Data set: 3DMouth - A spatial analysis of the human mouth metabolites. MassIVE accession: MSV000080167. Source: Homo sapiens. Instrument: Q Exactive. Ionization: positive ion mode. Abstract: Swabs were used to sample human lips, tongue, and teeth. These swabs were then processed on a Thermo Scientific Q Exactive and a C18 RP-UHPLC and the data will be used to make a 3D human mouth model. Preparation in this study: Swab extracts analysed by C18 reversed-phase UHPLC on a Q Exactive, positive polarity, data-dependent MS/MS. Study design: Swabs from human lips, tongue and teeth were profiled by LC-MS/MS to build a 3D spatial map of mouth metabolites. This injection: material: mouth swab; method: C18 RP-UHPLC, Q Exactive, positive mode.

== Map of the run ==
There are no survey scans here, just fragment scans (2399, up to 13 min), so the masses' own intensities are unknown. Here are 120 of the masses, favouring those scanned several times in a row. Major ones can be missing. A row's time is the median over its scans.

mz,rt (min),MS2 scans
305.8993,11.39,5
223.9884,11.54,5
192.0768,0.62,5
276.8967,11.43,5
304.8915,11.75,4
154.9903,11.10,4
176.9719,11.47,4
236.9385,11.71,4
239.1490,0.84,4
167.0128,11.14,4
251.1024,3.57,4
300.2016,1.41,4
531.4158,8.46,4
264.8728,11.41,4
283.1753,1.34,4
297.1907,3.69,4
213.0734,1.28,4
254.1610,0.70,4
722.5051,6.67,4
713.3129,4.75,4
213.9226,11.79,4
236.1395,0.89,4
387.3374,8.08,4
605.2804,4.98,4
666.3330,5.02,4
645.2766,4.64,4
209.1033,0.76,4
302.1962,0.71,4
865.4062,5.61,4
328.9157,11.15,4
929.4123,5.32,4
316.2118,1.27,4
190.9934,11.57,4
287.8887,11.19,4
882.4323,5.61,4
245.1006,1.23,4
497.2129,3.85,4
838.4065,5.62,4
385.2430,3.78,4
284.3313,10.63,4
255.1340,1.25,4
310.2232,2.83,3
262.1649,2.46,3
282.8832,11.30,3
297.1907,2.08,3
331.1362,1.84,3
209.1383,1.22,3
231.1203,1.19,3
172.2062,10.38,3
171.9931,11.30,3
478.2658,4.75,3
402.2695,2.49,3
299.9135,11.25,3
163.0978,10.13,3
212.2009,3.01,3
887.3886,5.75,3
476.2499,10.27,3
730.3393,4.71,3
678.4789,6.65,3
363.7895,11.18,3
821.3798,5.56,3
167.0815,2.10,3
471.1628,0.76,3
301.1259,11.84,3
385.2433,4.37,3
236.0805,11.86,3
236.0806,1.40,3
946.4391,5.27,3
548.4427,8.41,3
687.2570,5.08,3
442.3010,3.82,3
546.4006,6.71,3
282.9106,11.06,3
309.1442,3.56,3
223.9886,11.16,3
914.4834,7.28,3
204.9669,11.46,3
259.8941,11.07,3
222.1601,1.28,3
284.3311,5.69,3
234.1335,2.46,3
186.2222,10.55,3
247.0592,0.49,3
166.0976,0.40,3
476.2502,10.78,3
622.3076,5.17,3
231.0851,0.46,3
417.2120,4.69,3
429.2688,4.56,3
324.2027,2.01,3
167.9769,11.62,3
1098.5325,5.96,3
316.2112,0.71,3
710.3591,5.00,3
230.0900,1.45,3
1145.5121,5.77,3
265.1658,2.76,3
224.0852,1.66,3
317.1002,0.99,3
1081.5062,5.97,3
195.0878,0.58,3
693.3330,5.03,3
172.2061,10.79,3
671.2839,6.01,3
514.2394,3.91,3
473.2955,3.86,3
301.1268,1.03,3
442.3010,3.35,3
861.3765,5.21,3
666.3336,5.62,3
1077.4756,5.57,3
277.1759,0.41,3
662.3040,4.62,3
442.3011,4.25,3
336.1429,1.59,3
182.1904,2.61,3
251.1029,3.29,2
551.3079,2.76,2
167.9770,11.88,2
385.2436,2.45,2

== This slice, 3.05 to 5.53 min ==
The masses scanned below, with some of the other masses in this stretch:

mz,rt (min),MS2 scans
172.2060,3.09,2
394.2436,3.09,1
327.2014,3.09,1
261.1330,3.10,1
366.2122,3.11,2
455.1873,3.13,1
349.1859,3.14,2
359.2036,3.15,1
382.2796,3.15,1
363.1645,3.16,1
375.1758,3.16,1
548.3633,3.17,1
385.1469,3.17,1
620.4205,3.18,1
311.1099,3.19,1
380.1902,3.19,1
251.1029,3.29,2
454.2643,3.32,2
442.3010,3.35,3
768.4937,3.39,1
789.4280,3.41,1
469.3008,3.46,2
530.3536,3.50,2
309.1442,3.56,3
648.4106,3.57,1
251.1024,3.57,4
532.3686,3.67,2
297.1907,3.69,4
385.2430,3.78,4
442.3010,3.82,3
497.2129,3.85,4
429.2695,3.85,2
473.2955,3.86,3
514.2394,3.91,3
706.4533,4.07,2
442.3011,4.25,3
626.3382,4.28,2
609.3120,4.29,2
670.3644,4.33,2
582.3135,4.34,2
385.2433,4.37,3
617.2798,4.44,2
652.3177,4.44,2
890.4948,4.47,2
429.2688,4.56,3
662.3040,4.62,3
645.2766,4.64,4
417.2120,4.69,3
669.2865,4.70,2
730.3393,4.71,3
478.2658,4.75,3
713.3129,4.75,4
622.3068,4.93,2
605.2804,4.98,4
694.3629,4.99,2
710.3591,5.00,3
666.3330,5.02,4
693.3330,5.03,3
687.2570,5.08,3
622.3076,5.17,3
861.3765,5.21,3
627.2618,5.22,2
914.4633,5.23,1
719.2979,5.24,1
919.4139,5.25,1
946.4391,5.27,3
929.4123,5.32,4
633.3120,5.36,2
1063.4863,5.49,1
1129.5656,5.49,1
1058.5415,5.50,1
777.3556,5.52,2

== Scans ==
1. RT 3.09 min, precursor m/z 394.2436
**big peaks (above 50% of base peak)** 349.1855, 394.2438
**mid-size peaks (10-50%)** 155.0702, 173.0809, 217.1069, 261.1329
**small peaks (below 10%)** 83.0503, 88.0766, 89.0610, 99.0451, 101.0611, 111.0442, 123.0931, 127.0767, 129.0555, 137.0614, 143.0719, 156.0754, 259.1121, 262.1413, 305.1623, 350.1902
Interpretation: Ion formula probably C18H36NO8+. This scan alone may not settle the call. Confidence 0.78.
Peaks: 89.0610 C4H9O2+; 111.0442 C6H7O2+; 217.1069 C10H17O5+; 261.1329 C12H21O6+; 305.1623 C14H25O7+ (loss of C4H11NO); 349.1855 C16H29O8+ (loss of C2H7N); 394.2438 C18H36NO8+ precursor

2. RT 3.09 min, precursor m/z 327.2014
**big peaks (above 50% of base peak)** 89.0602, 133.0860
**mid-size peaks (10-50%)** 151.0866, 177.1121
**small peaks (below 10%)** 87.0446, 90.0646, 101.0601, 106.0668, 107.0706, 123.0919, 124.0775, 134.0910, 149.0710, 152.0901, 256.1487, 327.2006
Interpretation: Likely heptaethylene glycol, OCCOCCOCCOCCOCCOCCOCCO (C14H30O8, [M+H]+). Confidence 0.84. Class: Organooxygen compounds.
Candidates for C14H30O8 [M+H]+, with the chance of each: heptaethylene glycol, OCCOCCOCCOCCOCCOCCOCCO 0.84; other 0.16
Peaks: 89.0602 C4H9O2+; 177.1121 C8H17O4+; 327.2006 C14H31O8+ precursor

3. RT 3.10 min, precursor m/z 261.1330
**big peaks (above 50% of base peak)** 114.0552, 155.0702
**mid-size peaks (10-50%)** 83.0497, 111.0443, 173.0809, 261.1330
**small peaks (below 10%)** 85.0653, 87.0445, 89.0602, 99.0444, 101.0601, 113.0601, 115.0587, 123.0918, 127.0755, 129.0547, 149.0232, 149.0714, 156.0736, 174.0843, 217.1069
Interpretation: Tentatively 1,4,7,10-tetraoxacyclohexadecane-11,16-dione, O=C1CCCCC(=O)OCCOCCOCCO1 (C12H20O6, [M+H]+). Confidence 0.54.
Candidates for C12H20O6 [M+H]+, with the chance of each: 1,4,7,10-tetraoxacyclohexadecane-11,16-dione, O=C1CCCCC(=O)OCCOCCOCCO1 0.54; other 0.46
Peaks: 83.0497 C5H7O+; 89.0602 C4H9O2+; 99.0444 C5H7O2+; 111.0443 C6H7O2+; 127.0755 C7H11O2+; 129.0547 C6H9O3+; 217.1069 C10H17O5+ (loss of C2H4O); 261.1330 C12H21O6+ precursor

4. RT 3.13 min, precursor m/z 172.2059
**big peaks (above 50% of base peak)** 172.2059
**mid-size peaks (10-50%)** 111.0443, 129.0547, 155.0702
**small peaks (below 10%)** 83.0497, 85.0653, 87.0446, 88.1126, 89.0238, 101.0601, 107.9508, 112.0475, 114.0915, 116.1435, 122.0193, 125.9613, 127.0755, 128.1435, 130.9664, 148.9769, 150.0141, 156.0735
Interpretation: Ion formula probably C11H26N+. This spectrum alone may not be enough to confirm it.

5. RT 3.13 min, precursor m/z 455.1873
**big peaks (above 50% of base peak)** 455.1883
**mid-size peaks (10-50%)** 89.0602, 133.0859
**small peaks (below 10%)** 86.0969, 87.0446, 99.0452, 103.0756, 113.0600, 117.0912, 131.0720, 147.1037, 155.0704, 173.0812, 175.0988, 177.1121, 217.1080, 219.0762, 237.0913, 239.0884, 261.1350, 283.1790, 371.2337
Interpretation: Tentatively 1,4,7,14,17,20-hexaoxacyclohexacosane-8,13,21,26-tetrone, O=C1CCCCC(=O)OCCOCCOC(=O)CCCCC(=O)OCCOCCO1 (C20H32O10, [M+Na]+). Confidence 0.61. Class: Carboxylic acids and derivatives. This ion alone may not settle the call.
Peaks: 87.0446 C4H7O2+; 89.0602 C4H9O2+; 103.0756 C5H11O2+; 113.0600 C6H9O2+; 117.0912 C6H13O2+; 131.0720 C6H11O3+; 147.1037 C7H15O3+; 175.0988 C8H15O4+; 177.1121 C8H17O4+; 283.1790 C12H27O7+; 455.1883 C20H32NaO10+ precursor

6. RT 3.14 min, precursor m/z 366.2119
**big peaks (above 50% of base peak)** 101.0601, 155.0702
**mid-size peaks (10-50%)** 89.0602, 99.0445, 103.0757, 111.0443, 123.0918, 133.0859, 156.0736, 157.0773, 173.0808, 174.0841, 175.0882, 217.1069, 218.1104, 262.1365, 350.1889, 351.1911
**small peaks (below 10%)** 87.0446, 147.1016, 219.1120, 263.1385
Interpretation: Ion formula probably C16H32NO8+. Confidence 0.82.
Peaks: 87.0446 C4H7O2+; 89.0602 C4H9O2+; 99.0445 C5H7O2+; 101.0601 C5H9O2+; 103.0757 C5H11O2+; 111.0443 C6H7O2+; 147.1016 C7H15O3+; 217.1069 C10H17O5+

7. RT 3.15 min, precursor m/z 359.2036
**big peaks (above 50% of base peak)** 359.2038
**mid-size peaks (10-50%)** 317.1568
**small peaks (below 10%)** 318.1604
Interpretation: Likely formula C16H32O7 ([M+Na]+, ion C16H32NaO7+). This scan alone may not settle the call. Confidence 0.75.
Candidates for C16H32O7 [M+Na]+, with the chance of each: C=CCOCCOCCOCCOCCOCCOCCOC 0.20; other 0.80
Peaks: 317.1568 C13H26NaO7+ (loss of C3H6); 359.2038 C16H32NaO7+ precursor

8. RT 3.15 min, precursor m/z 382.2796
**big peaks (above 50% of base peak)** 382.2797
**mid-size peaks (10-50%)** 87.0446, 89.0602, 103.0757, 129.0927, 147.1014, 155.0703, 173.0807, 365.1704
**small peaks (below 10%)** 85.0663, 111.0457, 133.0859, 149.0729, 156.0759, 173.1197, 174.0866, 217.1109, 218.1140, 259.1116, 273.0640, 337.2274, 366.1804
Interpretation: Small ions: 89.0602 C4H9O2+, 87.0446 C4H7O2+. Ranked ion formulas (unconfirmed): C18H40NO7+ 0.39.

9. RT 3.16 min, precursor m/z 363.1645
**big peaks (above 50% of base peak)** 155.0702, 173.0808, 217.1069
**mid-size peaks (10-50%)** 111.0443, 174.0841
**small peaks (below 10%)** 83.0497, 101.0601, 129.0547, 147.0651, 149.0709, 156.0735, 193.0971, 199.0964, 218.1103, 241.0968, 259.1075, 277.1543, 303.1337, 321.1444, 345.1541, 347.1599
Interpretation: Tentatively O=C(O)CCCCC(=O)OCCOCCOC(=O)CCCCC(=O)O (C16H26O9, [M+H]+). Confidence 0.57.
Candidates for C16H26O9 [M+H]+, with the chance of each: O=C(O)CCCCC(=O)OCCOCCOC(=O)CCCCC(=O)O 0.57; other 0.43
Peaks: 83.0497 C5H7O+; 101.0601 C5H9O2+; 111.0443 C6H7O2+; 129.0547 C6H9O3+; 217.1069 C10H17O5+

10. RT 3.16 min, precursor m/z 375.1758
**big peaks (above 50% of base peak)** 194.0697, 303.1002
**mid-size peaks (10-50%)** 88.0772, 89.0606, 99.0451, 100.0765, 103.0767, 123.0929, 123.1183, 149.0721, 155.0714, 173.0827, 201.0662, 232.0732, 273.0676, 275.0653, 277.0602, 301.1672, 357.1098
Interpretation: Comes out with scan 7, and together they fit one molecule, C16H32O7, as [M+Na]+ there and [M+K]+ here. The ion is then C16H32KO7+.
Peaks: 89.0606 C4H9O2+; 99.0451 C5H7O2+; 103.0767 C5H11O2+; 123.1183 C9H15+; 149.0721 C8H14K+; 201.0662 C11H14KO+

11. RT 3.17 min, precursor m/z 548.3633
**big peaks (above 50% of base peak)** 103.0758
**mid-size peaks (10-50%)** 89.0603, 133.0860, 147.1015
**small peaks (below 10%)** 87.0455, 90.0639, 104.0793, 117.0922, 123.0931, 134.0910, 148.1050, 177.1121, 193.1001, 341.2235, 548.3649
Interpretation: Tentatively COCCOCCOCCOCCOCCOCCOCCOCCOCCOCCOCCOC (C24H50O12, [M+NH4]+). Confidence 0.56.
Candidates for C24H50O12 [M+NH4]+, with the chance of each: COCCOCCOCCOCCOCCOCCOCCOCCOCCOCCOCCOC 0.56; other 0.44
Peaks: 89.0603 C4H9O2+; 103.0758 C5H11O2+; 147.1015 C7H15O3+; 177.1121 C8H17O4+; 193.1001 C15H13+; 548.3649 C24H54NO12+ precursor

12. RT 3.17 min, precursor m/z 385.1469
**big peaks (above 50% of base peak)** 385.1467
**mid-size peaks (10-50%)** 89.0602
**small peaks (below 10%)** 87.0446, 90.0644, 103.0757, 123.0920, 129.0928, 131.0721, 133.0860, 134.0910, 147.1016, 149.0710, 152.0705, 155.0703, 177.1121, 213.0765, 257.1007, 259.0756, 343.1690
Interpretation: Comes out with scan 9, and the two masses fit one molecule, C16H26O9, as [M+H]+ there and [M+Na]+ here. So this ion is probably C16H26NaO9+.
Peaks: 87.0446 C4H7O2+; 89.0602 C4H9O2+; 103.0757 C5H11O2+; 129.0928 C7H13O2+; 131.0721 C6H11O3+; 147.1016 C7H15O3+; 177.1121 C8H17O4+; 385.1467 C16H26NaO9+ precursor

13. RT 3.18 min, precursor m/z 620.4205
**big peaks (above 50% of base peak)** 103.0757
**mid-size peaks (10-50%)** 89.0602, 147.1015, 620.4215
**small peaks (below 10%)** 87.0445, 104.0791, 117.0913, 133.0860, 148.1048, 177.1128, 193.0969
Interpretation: Likely formula C28H58O13 ([M+NH4]+, ion C28H62NO13+). Confidence 0.79.
Peaks: 89.0602 C4H9O2+; 103.0757 C5H11O2+; 117.0913 C6H13O2+; 147.1015 C7H15O3+; 620.4215 C28H62NO13+ precursor

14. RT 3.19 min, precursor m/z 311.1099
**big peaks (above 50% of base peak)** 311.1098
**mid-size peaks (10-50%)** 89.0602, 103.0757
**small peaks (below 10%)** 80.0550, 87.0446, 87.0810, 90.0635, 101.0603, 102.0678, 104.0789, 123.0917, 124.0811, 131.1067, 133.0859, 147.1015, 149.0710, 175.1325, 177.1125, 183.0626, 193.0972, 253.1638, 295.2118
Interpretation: Likely formula C13H20O7 ([M+Na]+, ion C13H20NaO7+). This ion alone may not settle the call. Confidence 0.85.
Peaks: 87.0446 C4H7O2+; 87.0810 C5H11O+; 89.0602 C4H9O2+; 103.0757 C5H11O2+; 131.1067 C7H15O2+; 147.1015 C7H15O3+; 177.1125 C8H17O4+; 183.0626 C7H12NaO4+; 311.1098 C13H20NaO7+ precursor

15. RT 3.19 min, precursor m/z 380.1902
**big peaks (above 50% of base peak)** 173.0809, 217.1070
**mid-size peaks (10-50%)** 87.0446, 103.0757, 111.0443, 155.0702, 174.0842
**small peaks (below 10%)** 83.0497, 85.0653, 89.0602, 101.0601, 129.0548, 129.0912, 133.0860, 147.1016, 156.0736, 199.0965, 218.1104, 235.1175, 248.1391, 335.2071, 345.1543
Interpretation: Elutes with scan 9, and the two masses fit one molecule, C16H26O9, as [M+H]+ there and [M+NH4]+ here. Likely O=C(O)CCCCC(=O)OCCOCCOC(=O)CCCCC(=O)O (C16H26O9, [M+NH4]+). Confidence 0.76. Class: Carboxylic acids and derivatives.
Candidates for C16H26O9 [M+NH4]+, with the chance of each: O=C(O)CCCCC(=O)OCCOCCOC(=O)CCCCC(=O)O 0.76; other 0.24
Peaks: 85.0653 C5H9O+; 87.0446 C4H7O2+; 89.0602 C4H9O2+; 101.0601 C5H9O2+; 103.0757 C5H11O2+; 111.0443 C6H7O2+; 129.0548 C6H9O3+; 129.0912 C7H13O2+; 147.1016 C7H15O3+; 217.1070 C10H17O5+; 235.1175 C10H19O6+; 345.1543 C16H25O8+ (loss of H2O + NH3)

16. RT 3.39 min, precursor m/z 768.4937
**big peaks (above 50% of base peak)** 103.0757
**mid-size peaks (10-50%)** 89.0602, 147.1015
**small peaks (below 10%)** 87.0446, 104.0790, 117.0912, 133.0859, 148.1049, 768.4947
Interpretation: Tentatively COCCOCCOCCOCCOCCOCCOCCOCCOCCOCCOCCOCCOCCOCCOCCOCCOC (C34H70O17, [M+NH4]+). Confidence 0.64. Class: Organooxygen compounds.
Candidates for C34H70O17 [M+NH4]+, with the chance of each: COCCOCCOCCOCCOCCOCCOCCOCCOCCOCCOCCOCCOCCOCCOCCOCCOC 0.64; other 0.36
Peaks: 89.0602 C4H9O2+; 103.0757 C5H11O2+; 117.0912 C6H13O2+; 147.1015 C7H15O3+; 768.4947 C34H74NO17+ precursor

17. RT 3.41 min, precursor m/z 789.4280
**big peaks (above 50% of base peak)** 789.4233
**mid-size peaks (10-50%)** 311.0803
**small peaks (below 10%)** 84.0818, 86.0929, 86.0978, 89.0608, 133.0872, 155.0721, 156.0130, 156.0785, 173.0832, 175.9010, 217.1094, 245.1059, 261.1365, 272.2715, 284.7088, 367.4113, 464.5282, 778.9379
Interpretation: Elutes with scan 16, and together they fit one molecule, C34H70O17, as [M+NH4]+ there and [M+K]+ here. Without that clue: Small ions: 89.0608 C4H9O2+, 86.0978 C5H12N+, 84.0818 C5H10N+.

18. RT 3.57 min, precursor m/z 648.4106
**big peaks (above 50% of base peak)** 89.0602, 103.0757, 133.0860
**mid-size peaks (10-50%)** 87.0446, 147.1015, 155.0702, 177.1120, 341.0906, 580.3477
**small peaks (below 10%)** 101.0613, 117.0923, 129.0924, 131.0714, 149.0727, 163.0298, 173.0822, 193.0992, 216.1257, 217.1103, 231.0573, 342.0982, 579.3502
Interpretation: Mass differences fit C5H8 to 580.3477. Small ions: 89.0602 C4H9O2+, 87.0446 C4H7O2+.

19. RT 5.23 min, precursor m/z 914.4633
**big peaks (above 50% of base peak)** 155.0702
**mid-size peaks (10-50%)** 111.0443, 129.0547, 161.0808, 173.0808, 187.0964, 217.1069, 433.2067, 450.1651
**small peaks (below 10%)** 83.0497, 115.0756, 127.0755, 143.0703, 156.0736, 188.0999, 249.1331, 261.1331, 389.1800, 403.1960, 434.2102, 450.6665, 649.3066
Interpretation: Likely formula C41H68O21 ([M+NH4]+, ion C41H72NO21+). Confidence 0.90.
Peaks: 83.0497 C5H7O+; 111.0443 C6H7O2+; 115.0756 C6H11O2+; 129.0547 C6H9O3+; 143.0703 C7H11O3+; 161.0808 C7H13O4+; 187.0964 C9H15O4+; 217.1069 C10H17O5+; 249.1331 C11H21O6+; 261.1331 C12H21O6+; 450.1651 C18H28NO12+; 649.3066 C30H49O15+

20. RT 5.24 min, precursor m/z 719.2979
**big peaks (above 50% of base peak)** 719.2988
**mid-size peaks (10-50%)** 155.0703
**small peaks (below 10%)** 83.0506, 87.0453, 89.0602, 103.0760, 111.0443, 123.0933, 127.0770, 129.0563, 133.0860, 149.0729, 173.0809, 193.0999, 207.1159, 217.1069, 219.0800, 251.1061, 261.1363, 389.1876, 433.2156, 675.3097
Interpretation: Mass differences fit CO2 to 675.3097. Small ions: 123.0933 C7H11N2+, 89.0602 C4H9O2+, 87.0453 C4H7O2+.

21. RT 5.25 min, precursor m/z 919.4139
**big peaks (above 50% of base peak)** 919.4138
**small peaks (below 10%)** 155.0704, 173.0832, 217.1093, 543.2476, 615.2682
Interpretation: Appears at about the same time as scan 19, and together they fit one molecule, C41H68O21, as [M+NH4]+ there and [M+Na]+ here. The ion is then C41H68NaO21+.
Peaks: 217.1093 C10H17O5+; 919.4138 C41H68NaO21+ precursor

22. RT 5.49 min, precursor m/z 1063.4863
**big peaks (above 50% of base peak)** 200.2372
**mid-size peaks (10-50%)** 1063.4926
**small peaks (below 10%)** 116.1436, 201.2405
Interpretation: Ion formula probably C48H80NaO24+. This ion alone may not settle the call. Some main peaks are unassigned, so the spectrum may be mixed.

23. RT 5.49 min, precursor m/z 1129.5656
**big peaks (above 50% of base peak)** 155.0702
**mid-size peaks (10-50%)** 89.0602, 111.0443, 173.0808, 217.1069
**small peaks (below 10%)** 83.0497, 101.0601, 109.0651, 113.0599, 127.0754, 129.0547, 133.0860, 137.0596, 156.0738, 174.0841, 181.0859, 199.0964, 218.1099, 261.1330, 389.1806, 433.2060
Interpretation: Likely formula C26H44O13 ([2M+H]+, ion C52H89O26+). This ion alone may not settle the call. Confidence 0.76.
Peaks: 83.0497 C5H7O+; 89.0602 C4H9O2+; 111.0443 C6H7O2+; 127.0754 C7H11O2+; 129.0547 C6H9O3+; 137.0596 C8H9O2+; 199.0964 C10H15O4+; 217.1069 C10H17O5+; 261.1330 C12H21O6+

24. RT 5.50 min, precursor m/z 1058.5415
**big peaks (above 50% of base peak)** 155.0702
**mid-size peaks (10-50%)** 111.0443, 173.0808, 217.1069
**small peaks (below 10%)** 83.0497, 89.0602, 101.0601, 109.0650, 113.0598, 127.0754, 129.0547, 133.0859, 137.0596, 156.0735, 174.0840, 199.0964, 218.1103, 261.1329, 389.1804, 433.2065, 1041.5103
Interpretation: Ion formula probably C48H84NO24+. Confidence 0.53.
Peaks: 83.0497 C5H7O+; 89.0602 C4H9O2+; 111.0443 C6H7O2+; 127.0754 C7H11O2+; 129.0547 C6H9O3+; 137.0596 C8H9O2+; 199.0964 C10H15O4+; 217.1069 C10H17O5+; 261.1329 C12H21O6+

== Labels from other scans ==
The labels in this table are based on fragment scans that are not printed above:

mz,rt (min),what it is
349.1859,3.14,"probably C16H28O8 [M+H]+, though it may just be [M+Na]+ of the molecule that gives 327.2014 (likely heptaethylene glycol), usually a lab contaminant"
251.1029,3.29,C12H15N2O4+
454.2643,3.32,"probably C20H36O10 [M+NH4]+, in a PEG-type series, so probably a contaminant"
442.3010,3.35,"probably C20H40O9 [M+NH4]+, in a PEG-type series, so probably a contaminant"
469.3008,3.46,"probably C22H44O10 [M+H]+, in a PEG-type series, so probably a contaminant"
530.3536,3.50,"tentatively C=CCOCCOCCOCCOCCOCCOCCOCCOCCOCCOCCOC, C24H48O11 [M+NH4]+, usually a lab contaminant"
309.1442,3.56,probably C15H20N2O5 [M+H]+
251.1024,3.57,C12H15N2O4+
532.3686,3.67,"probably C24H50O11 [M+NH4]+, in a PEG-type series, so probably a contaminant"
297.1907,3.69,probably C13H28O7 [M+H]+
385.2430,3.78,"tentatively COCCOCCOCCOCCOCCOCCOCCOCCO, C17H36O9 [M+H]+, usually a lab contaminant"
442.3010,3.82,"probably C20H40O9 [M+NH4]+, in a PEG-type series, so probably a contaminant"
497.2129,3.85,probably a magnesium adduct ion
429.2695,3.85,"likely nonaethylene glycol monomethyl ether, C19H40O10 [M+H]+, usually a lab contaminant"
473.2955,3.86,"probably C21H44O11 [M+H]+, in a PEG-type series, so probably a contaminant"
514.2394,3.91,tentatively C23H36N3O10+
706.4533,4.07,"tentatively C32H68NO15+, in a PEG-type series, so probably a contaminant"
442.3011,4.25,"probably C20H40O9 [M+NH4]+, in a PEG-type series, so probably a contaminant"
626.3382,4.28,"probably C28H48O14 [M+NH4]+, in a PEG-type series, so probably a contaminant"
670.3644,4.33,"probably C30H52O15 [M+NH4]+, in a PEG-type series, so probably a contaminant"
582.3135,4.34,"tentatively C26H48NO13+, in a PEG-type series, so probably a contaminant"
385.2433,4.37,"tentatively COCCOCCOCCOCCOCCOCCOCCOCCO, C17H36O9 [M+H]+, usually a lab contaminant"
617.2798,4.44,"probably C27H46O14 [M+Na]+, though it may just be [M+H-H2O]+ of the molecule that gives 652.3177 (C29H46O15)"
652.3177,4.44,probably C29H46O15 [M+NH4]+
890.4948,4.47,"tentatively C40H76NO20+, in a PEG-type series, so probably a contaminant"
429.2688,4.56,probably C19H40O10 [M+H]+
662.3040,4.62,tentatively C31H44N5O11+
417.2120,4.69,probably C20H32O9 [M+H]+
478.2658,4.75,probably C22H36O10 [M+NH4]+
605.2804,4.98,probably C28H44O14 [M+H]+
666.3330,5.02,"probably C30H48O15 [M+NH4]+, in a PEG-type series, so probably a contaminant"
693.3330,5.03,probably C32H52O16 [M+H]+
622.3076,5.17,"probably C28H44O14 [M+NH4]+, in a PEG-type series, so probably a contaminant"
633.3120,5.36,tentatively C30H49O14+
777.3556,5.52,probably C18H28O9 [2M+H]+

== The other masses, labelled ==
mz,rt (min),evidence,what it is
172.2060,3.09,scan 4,tentatively C11H26N+
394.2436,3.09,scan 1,"tentatively C18H36NO8+, in a PEG-type series, so probably a contaminant"
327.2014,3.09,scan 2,"likely heptaethylene glycol, C14H30O8 [M+H]+, usually a lab contaminant"
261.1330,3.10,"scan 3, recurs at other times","tentatively 1,4,7,10-tetraoxacyclohexadecane-11,16-dione, C12H20O6 [M+H]+, usually a lab contaminant (perhaps background, or a peak's tail)"
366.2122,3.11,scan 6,"tentatively C16H32NO8+, in a PEG-type series, so probably a contaminant"
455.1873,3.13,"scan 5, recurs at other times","tentatively 1,4,7,14,17,20-hexaoxacyclohexacosane-8,13,21,26-tetrone, C20H32O10 [M+Na]+, usually a lab contaminant (perhaps background, or a peak's tail)"
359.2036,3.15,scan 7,probably C16H32O7 [M+Na]+
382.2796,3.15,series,"probably a PEG-type polymer or detergent, one of a series 44.026 Da apart in neutral mass"
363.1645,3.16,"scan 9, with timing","probably [M+H]+ of the molecule that gives 380.1902 (likely O=C(O)CCCCC(=O)OCCOCCOC(=O)CCCCC(=O)O), usually a lab contaminant"
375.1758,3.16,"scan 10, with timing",probably [M+K]+ of the molecule that gives 359.2036 (C16H32O7)
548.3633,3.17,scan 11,"tentatively COCCOCCOCCOCCOCCOCCOCCOCCOCCOCCOCCOC, C24H50O12 [M+NH4]+, usually a lab contaminant"
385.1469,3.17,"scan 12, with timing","probably [M+Na]+ of the molecule that gives 380.1902 (likely O=C(O)CCCCC(=O)OCCOCCOC(=O)CCCCC(=O)O), usually a lab contaminant"
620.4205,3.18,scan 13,"probably C28H58O13 [M+NH4]+, in a PEG-type series, so probably a contaminant"
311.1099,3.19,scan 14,probably C13H20O7 [M+Na]+
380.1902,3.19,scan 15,"likely O=C(O)CCCCC(=O)OCCOCCOC(=O)CCCCC(=O)O, C16H26O9 [M+NH4]+, usually a lab contaminant"
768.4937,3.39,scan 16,"tentatively COCCOCCOCCOCCOCCOCCOCCOCCOCCOCCOCCOCCOCCOCCOCCOCCOC, C34H70O17 [M+NH4]+, usually a lab contaminant"
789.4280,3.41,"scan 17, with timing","probably [M+K]+ of the molecule that gives 768.4937 (C34H70O17), usually a lab contaminant"
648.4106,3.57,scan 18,no label
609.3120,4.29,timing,"probably [M+H]+ of the molecule that gives 626.3382 (C28H48O14), in a PEG-type series, so probably a contaminant"
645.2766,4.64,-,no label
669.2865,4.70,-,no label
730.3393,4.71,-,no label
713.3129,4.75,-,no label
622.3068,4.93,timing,probably [M+NH4]+ of the molecule that gives 605.2804 (C28H44O14)
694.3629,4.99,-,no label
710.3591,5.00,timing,probably [M+NH4]+ of the molecule that gives 693.3330 (C32H52O16)
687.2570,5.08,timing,"probably [M+K]+ of the molecule that gives 666.3330 (C30H48O15), in a PEG-type series, so probably a contaminant"
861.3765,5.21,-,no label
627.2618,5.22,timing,"probably [M+Na]+ of the molecule that gives 622.3076 (C28H44O14), in a PEG-type series, so probably a contaminant"
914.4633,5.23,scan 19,probably C41H68O21 [M+NH4]+
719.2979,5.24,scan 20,no label
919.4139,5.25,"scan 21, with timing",probably [M+Na]+ of the molecule that gives 914.4633 (C41H68O21)
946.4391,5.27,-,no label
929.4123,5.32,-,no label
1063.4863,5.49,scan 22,tentatively C48H80NaO24+ (the spectrum may be mixed)
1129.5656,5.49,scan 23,probably C26H44O13 [2M+H]+
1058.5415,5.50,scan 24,"tentatively C48H84NO24+, in a PEG-type series, so probably a contaminant"

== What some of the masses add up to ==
- At 3.15 min, 2 masses probably come from one molecule, C16H32O7: 359.2036 [M+Na]+ and 375.1758 [M+K]+.
- At 3.19 min, 3 masses probably come from one molecule, likely O=C(O)CCCCC(=O)OCCOCCOC(=O)CCCCC(=O)O (C16H26O9), usually a lab contaminant: 380.1902 [M+NH4]+, 363.1645 [M+H]+ and 385.1469 [M+Na]+.
- At 3.39 min, 2 masses probably come from one molecule, tentatively COCCOCCOCCOCCOCCOCCOCCOCCOCCOCCOCCOCCOCCOCCOCCOCCOC (C34H70O17), usually a lab contaminant: 768.4937 [M+NH4]+ and 789.4280 [M+K]+.
- At 4.28 min, 2 masses probably come from one molecule, C28H48O14, in a PEG-type series, so probably a contaminant: 626.3382 [M+NH4]+ and 609.3120 [M+H]+.
- At 4.98 min, 2 masses probably come from one molecule, C28H44O14: 605.2804 [M+H]+ and 622.3068 [M+NH4]+.
- At 5.02 min, 2 masses probably come from one molecule, C30H48O15, in a PEG-type series, so probably a contaminant: 666.3330 [M+NH4]+ and 687.2570 [M+K]+.
- At 5.03 min, 2 masses probably come from one molecule, C32H52O16: 693.3330 [M+H]+ and 710.3591 [M+NH4]+.
- At 5.17 min, 2 masses probably come from one molecule, C28H44O14, in a PEG-type series, so probably a contaminant: 622.3076 [M+NH4]+ and 627.2618 [M+Na]+.
- At 5.23 min, 2 masses probably come from one molecule, C41H68O21: 914.4633 [M+NH4]+ and 919.4139 [M+Na]+.